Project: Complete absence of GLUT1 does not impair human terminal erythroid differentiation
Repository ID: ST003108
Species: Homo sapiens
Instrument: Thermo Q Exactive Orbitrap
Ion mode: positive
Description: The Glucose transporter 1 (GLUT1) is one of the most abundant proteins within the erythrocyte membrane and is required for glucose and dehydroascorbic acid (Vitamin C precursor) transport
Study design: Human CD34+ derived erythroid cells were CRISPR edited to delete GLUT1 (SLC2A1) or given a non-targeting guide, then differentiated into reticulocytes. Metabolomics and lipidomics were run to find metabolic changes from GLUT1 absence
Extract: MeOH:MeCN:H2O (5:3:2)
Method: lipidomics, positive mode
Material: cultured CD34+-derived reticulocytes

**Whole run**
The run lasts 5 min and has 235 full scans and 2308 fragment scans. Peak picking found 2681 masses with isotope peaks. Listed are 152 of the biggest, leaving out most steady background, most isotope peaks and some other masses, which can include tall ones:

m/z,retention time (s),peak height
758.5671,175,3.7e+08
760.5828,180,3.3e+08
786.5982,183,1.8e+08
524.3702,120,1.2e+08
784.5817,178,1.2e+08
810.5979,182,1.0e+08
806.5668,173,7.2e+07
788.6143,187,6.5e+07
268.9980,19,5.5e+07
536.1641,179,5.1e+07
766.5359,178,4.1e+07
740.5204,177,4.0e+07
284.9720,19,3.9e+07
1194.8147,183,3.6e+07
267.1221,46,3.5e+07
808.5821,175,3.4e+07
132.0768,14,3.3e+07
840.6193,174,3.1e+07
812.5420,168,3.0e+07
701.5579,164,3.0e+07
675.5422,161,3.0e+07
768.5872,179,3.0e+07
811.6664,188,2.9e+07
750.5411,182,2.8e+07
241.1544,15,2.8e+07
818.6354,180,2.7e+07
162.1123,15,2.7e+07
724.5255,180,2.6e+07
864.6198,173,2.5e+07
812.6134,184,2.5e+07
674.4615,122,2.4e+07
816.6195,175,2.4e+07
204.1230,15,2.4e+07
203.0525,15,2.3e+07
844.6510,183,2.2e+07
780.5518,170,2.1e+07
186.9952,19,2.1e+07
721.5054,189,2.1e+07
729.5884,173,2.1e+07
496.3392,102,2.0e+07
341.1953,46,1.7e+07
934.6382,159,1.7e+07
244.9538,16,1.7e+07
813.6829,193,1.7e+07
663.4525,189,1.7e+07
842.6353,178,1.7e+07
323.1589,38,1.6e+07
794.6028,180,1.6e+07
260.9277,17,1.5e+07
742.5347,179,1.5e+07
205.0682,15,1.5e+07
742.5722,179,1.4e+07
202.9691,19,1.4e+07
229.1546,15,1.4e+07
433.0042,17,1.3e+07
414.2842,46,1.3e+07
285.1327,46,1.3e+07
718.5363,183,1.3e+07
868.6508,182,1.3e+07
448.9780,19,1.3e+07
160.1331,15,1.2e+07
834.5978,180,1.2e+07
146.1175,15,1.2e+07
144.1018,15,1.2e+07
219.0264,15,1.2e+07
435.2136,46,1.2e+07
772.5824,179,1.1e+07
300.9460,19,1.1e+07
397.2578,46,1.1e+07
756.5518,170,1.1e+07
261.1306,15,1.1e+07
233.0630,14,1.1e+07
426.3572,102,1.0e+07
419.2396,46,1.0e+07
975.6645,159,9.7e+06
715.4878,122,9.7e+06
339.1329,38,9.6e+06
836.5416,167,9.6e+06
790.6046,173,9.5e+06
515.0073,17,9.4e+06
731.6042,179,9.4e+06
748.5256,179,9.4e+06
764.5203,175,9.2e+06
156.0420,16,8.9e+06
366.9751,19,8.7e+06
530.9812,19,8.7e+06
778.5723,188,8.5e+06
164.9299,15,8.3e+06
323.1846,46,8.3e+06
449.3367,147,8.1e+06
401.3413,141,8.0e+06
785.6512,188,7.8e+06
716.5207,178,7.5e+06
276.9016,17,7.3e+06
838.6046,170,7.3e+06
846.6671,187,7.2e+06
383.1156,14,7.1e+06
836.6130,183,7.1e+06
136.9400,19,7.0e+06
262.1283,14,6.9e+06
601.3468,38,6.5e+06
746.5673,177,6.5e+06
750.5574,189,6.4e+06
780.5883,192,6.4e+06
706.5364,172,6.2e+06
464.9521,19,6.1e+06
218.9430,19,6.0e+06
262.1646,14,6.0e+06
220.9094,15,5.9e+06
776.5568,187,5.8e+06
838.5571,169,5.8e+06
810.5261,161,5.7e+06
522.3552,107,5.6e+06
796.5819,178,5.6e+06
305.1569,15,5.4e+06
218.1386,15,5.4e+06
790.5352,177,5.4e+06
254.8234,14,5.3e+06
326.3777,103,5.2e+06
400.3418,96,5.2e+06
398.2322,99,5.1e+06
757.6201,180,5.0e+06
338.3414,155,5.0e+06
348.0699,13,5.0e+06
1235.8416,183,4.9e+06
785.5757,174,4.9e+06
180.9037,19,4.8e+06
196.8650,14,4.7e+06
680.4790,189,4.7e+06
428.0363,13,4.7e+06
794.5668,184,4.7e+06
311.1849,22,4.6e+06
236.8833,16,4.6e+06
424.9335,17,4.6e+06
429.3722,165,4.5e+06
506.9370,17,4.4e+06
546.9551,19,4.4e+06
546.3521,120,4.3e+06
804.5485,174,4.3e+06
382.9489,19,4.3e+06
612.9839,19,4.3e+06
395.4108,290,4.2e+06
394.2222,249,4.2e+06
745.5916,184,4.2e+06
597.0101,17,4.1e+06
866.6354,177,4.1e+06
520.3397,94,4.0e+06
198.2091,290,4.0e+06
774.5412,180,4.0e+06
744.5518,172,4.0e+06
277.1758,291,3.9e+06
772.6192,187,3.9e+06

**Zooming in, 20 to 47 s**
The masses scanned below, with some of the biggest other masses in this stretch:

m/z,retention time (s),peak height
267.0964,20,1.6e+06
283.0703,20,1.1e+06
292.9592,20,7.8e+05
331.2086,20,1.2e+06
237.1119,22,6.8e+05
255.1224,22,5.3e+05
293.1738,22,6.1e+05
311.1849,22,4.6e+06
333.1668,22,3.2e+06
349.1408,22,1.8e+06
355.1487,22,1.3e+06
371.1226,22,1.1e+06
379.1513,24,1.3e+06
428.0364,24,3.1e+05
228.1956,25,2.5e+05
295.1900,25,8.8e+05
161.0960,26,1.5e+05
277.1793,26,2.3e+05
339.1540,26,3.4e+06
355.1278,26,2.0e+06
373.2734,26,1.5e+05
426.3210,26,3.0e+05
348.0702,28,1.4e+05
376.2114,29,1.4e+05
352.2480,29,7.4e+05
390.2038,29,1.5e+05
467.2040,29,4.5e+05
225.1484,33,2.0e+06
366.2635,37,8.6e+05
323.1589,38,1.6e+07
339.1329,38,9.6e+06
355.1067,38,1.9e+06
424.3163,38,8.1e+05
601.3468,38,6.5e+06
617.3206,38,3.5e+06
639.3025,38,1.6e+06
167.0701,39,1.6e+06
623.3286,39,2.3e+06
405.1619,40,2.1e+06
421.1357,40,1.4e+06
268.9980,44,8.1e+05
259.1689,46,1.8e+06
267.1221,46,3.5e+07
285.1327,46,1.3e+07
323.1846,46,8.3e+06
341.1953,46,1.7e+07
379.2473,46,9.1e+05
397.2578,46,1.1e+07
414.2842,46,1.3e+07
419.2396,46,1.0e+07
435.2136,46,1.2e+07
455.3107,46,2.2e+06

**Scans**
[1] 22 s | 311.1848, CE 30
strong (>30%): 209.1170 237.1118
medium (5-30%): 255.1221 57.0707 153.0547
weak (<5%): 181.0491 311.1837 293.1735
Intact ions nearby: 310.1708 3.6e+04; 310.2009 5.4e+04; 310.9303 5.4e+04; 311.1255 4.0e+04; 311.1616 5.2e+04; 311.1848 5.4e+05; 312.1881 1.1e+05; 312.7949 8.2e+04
Likely formula C17H26O5 ([M+H]+, ion C17H27O5+). Estimated probability 0.83.
Annotated peaks:
311.1837 C17H27O5+ (precursor)
209.1170 C12H17O3+
181.0491 C9H9O4+
153.0547 C8H9O3+
57.0707 C4H9+

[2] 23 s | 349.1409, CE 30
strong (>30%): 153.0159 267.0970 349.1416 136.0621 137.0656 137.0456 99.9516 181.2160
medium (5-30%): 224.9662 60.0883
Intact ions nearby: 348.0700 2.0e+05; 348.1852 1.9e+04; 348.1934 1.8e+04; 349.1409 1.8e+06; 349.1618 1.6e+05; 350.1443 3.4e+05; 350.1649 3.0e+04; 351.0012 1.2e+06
Appears at about the same time as scan 1, and together they fit one molecule, C17H26O5, as [M+H]+ there and [M+K]+ here. The ion is then C17H26KO5+.

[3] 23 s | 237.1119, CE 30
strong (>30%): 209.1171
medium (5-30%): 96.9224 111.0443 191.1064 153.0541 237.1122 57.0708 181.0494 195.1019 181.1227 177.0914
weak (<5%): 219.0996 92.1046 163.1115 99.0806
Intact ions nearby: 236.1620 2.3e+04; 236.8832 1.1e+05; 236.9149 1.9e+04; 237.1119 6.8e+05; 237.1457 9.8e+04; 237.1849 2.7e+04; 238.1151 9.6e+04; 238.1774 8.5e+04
Composition C13H17O4+; not identified further. Estimated probability 0.99.
Chance of each structure for C13H16O4 [M+H]+:
CC1(C)CC(=O)C2=C(C1)OC1OC(=O)CC21C (0.11)
CC1(C)CC(=O)C2=C(C1)OC1(CCC(=O)O1)C2 (0.06)
not listed (0.83)
Annotated peaks:
237.1122 C13H17O4+ (precursor)
209.1171 C12H17O3+ (loss of CO)
195.1019 C11H15O3+ (loss of C2H2O)
191.1064 C12H15O2+ (loss of CH2O2)
181.1227 C11H17O2+ (loss of C2O2)
181.0494 C9H9O4+ (loss of C4H8)
177.0914 C11H13O2+ (loss of C2H4O2)
111.0443 C6H7O2+
57.0708 C4H9+

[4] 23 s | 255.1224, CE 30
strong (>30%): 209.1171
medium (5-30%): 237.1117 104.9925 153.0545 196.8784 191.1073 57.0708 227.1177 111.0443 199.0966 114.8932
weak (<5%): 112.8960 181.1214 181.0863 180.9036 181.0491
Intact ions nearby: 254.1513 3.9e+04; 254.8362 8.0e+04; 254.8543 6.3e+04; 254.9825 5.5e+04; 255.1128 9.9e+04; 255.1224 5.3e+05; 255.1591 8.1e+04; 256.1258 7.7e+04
Composition C13H19O5+; not identified further. Another ion of the same compound would help confirm this. Estimated probability 0.96.
Annotated peaks:
209.1171 C12H17O3+ (loss of CH2O2)
199.0966 C10H15O4+ (loss of C3H4O)
191.1073 C12H15O2+ (loss of CH2O2 + H2O)
153.0545 C8H9O3+
111.0443 C6H7O2+
57.0708 C4H9+

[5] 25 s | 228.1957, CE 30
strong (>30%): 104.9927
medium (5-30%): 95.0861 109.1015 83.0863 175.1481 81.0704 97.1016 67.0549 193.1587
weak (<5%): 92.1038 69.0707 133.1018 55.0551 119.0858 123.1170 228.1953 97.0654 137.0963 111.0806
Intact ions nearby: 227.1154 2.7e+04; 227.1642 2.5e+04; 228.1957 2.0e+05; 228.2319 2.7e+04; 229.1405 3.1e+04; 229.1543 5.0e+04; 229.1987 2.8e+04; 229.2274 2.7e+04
Composition C13H26NO2+; not identified further. Much of the strong signal is not assigned to this ion.

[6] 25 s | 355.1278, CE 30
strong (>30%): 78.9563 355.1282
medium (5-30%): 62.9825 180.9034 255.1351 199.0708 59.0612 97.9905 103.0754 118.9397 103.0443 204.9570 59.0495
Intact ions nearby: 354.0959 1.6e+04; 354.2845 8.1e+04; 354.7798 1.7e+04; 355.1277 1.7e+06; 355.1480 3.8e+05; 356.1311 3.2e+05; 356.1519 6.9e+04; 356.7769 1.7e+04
Tentative composition C17H25KNaO4+. Another ion of the same compound would help confirm this. Much of the strong signal is not assigned to this ion.

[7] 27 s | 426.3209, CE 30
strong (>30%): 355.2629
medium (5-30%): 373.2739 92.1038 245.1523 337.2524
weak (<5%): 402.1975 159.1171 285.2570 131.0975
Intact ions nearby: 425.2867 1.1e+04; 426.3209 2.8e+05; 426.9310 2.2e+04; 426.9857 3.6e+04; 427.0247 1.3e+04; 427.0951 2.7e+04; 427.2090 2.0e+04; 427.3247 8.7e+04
Tentatively cholic acid, CC(CCC(=O)O)C1CCC2C3C(O)CC4CC(O)CCC4(C)C3CC(O)C12C (C24H40O5, [M+NH4]+). Estimated probability 0.63. Likely class: Steroids and steroid derivatives.
Chance of each structure for C24H40O5 [M+NH4]+:
cholic acid, CC(CCC(=O)O)C1CCC2C3C(O)CC4CC(O)CCC4(C)C3CC(O)C12C (0.63)
avicholic acid, CC(CCC(=O)O)C1C(O)CC2C3C(O)CC4CC(O)CCC4(C)C3CCC21C (0.04)
not listed (0.33)
Annotated peaks:
373.2739 C24H37O3+ (loss of 2 H2O + NH3)
355.2629 C24H35O2+
337.2524 C24H33O+

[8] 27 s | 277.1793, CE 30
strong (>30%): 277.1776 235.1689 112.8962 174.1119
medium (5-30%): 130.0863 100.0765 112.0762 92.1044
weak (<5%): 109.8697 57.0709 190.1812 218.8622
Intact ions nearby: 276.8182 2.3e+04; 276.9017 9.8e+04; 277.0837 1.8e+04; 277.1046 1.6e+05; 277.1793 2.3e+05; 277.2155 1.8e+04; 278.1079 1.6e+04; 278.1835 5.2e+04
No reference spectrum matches. Formula: undetermined. Neutral losses: C2H2O to 235.1689. The spectrum may be mixed.

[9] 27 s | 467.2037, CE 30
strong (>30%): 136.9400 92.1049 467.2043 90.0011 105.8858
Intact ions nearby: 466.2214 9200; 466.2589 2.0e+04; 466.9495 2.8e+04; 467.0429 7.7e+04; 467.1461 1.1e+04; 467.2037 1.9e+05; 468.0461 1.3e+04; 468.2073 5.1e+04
Tentative composition C22H36KO8+. Another ion of the same compound would help confirm this. Much of the strong signal is not assigned to this ion.

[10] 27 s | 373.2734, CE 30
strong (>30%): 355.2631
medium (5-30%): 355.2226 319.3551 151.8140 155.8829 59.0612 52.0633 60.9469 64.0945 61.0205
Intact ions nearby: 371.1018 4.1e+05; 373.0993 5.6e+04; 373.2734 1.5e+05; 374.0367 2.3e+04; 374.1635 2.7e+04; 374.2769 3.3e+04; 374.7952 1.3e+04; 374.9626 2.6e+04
Elutes with scan 7, and the two masses fit one molecule, C24H40O5, as [M+NH4]+ there and [M+H-2H2O]+ here. So this ion is probably C24H37O3+.

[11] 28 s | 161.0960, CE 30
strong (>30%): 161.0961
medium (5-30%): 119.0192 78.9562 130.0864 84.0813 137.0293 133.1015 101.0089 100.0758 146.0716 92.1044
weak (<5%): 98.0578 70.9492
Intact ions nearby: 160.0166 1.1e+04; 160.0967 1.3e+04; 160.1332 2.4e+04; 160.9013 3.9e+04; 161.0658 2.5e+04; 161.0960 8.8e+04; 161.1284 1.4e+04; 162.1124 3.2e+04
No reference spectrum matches. Formula: undetermined. Neutral losses: CO to 133.1015. The spectrum may be mixed.

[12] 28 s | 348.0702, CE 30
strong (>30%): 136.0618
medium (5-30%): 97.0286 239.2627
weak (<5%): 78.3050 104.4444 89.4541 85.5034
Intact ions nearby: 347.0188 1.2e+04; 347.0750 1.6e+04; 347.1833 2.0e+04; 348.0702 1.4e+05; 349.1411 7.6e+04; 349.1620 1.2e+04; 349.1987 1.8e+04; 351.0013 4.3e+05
[M+H]+ of C10H14N5O7P; a weak lead is adenosine 5'-monophosphate, Nc1ncnc2c1ncn2C1OC(COP(=O)(O)O)C(O)C1O or something close to it. Estimated probability 0.52.
Chance of each structure for C10H14N5O7P [M+H]+:
adenosine 5'-monophosphate, Nc1ncnc2c1ncn2C1OC(COP(=O)(O)O)C(O)C1O (0.48)
2'-Adenylic acid, Nc1ncnc2c1ncn2C1OC(CO)C(O)C1OP(=O)(O)O (0.11)
7-(5-O-phosphono-ribofuranosyl)-7H-purin-2-amine, N=c1nc2ncn(C3OC(COP(=O)(O)O)C(O)C3O)c2c[nH]1 (0.04)
3'-AMP, Nc1ncnc2c1ncn2C1OC(CO)C(OP(=O)(O)O)C1O (0.04)
N=c1ncn(C2OC(COP(=O)(O)O)C(O)C2O)c2nc[nH]c12 (0.03)
not listed (0.30)
Annotated peaks:
97.0286 C5H5O2+

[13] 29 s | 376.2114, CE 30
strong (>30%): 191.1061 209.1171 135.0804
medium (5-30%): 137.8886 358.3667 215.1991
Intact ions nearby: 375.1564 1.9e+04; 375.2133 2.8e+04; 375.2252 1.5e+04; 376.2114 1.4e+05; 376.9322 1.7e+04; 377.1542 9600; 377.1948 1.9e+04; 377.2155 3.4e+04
Composition C21H30NO5+; not identified further. Another ion of the same compound would help confirm this.

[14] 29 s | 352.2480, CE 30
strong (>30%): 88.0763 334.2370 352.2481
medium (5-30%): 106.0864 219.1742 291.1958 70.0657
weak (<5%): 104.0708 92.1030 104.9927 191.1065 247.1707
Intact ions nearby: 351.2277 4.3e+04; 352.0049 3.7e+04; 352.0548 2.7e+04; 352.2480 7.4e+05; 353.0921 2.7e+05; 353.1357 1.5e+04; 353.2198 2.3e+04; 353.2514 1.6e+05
Likely formula C20H33NO4 ([M+H]+, ion C20H34NO4+). Estimated probability 0.95. Likely class: Benzene and substituted derivatives.
Chance of each structure for C20H33NO4 [M+H]+:
CC(C)(C)c1cc(CC(=O)N(CCO)CCO)cc(C(C)(C)C)c1O (in silico) (0.13)
not listed (0.87)
Annotated peaks:
352.2481 C20H34NO4+ (precursor)
291.1958 C18H27O3+ (loss of C2H7NO)
219.1742 C15H23O+
106.0864 C4H12NO2+
88.0763 C4H10NO+
70.0657 C4H8N+

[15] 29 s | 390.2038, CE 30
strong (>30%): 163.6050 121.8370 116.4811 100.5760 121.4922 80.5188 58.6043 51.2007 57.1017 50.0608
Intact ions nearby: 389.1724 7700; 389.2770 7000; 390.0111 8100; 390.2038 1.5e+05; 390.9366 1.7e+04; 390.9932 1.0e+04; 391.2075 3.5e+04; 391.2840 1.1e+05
Appears at about the same time as scan 14, and together they fit one molecule, C20H33NO4, as [M+H]+ there and [M+K]+ here. That would make the ion C20H33KNO4+.

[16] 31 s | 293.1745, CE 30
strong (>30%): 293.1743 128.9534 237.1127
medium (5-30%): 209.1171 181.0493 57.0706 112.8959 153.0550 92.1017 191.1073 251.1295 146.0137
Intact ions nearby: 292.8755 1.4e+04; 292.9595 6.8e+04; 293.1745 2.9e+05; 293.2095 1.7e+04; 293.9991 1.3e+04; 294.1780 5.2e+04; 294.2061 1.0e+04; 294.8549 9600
Appears at about the same time as scan 1, and the two masses fit one molecule, C17H26O5, as [M+H]+ there and [M+H-H2O]+ here. That would make the ion C17H25O4+.
Annotated peaks:
293.1743 C17H25O4+ (precursor)
251.1295 C14H19O4+ (loss of C3H6)
237.1127 C13H17O4+ (loss of C4H8)
209.1171 C12H17O3+ (loss of C5H8O)
191.1073 C12H15O2+
181.0493 C9H9O4+
153.0550 C8H9O3+
57.0706 C4H9+

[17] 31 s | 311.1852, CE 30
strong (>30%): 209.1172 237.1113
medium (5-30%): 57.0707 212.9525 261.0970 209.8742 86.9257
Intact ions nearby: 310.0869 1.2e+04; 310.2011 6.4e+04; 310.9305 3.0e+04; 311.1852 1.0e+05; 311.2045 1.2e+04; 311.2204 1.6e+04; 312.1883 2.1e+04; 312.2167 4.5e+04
Tentative composition C17H27O5+. This scan alone may not settle the call.

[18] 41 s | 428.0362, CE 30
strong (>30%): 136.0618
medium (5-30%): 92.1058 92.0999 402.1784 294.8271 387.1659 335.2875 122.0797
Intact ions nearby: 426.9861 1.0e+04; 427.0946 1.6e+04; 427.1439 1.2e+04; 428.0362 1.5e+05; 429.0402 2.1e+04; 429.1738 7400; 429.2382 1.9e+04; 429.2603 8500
Likely formula C10H15N5O10P2 ([M+H]+, ion C10H16N5O10P2+). Estimated probability 0.77.
Chance of each structure for C10H15N5O10P2 [M+H]+:
Adenosine 5'-diphosphate, Nc1ncnc2c1ncn2C1OC(COP(=O)(O)OP(=O)(O)O)C(O)C1O (0.10)
adenosine-2'-5'-diphosphate, Nc1ncnc2c1ncn2C1OC(COP(=O)(O)O)C(O)C1OP(=O)(O)O (0.05)
Adenosine 3',5'-diphosphate, Nc1ncnc2c1ncn2C1OC(COP(=O)(O)O)C(OP(=O)(O)O)C1O (0.05)
not listed (0.80)

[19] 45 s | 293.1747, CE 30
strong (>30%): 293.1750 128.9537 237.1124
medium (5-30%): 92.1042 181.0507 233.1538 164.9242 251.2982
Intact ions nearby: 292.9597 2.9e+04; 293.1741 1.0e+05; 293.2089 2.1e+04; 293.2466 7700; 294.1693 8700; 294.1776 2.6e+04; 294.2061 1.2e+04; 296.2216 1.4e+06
This mass peaks at the same time as that of scan 1, and the two masses fit one molecule, C17H26O5, as [M+H]+ there and [M+H-H2O]+ here. The ion is then C17H25O4+.

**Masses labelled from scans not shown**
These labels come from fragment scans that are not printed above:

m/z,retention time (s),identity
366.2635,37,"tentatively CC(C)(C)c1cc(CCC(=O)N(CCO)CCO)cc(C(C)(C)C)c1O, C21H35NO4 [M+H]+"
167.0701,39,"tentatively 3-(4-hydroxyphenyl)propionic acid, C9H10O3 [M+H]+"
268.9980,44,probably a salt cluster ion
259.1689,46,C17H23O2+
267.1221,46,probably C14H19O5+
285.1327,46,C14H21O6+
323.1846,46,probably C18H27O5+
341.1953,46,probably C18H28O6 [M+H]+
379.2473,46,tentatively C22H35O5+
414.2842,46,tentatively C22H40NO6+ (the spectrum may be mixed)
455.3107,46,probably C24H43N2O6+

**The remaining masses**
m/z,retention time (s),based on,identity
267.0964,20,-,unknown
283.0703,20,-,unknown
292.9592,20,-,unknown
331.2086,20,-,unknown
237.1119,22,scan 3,C13H17O4+
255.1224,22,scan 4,probably C13H19O5+
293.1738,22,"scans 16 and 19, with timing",probably [M+H-H2O]+ of the molecule that gives 311.1849 (C17H26O5)
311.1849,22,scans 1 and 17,probably C17H26O5 [M+H]+
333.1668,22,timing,probably [M+Na]+ of the molecule that gives 311.1849 (C17H26O5)
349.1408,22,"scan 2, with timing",probably [M+K]+ of the molecule that gives 311.1849 (C17H26O5)
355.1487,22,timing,probably [M+2Na-H]+ of the molecule that gives 311.1849 (C17H26O5)
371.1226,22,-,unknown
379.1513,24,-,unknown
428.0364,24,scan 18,probably C10H15N5O10P2 [M+H]+
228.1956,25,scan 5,probably C13H26NO2+ (the spectrum may be mixed)
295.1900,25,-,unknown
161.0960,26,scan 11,unknown
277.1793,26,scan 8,unknown
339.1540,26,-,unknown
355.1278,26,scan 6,tentatively C17H25KNaO4+ (the spectrum may be mixed)
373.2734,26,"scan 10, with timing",probably [M+H-2H2O]+ of the molecule that gives 426.3210 (tentatively cholic acid)
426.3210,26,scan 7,"tentatively cholic acid, C24H40O5 [M+NH4]+"
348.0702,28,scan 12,"tentatively adenosine 5'-monophosphate or an isomer, C10H14N5O7P [M+H]+"
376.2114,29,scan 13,probably C21H30NO5+
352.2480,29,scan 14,probably C20H33NO4 [M+H]+
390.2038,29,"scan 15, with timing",probably [M+K]+ of the molecule that gives 352.2480 (C20H33NO4)
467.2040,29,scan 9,tentatively C22H36KO8+ (the spectrum may be mixed)
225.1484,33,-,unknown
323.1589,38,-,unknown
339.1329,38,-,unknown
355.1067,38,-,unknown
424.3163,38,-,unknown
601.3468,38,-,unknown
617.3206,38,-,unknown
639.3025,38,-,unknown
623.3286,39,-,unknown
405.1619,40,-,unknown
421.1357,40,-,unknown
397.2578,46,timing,probably [M+H]+ of the molecule that gives 414.2842 (tentatively C22H36O6)
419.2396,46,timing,probably [M+Na]+ of the molecule that gives 414.2842 (tentatively C22H36O6)
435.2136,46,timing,probably [M+K]+ of the molecule that gives 414.2842 (tentatively C22H36O6)

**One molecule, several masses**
- At 22 s, 5 masses probably come from one molecule, C17H26O5: 311.1849 [M+H]+, 333.1668 [M+Na]+, 349.1408 [M+K]+, 293.1738 [M+H-H2O]+ and 355.1487 [M+2Na-H]+.
- At 26 s, 2 masses probably come from one molecule, tentatively cholic acid (C24H40O5): 426.3210 [M+NH4]+ and 373.2734 [M+H-2H2O]+.
- At 29 s, 2 masses probably come from one molecule, C20H33NO4: 352.2480 [M+H]+ and 390.2038 [M+K]+.
- At 46 s, 4 masses probably come from one molecule, C22H36O6: 414.2842 [M+NH4]+, 397.2578 [M+H]+, 419.2396 [M+Na]+ and 435.2136 [M+K]+.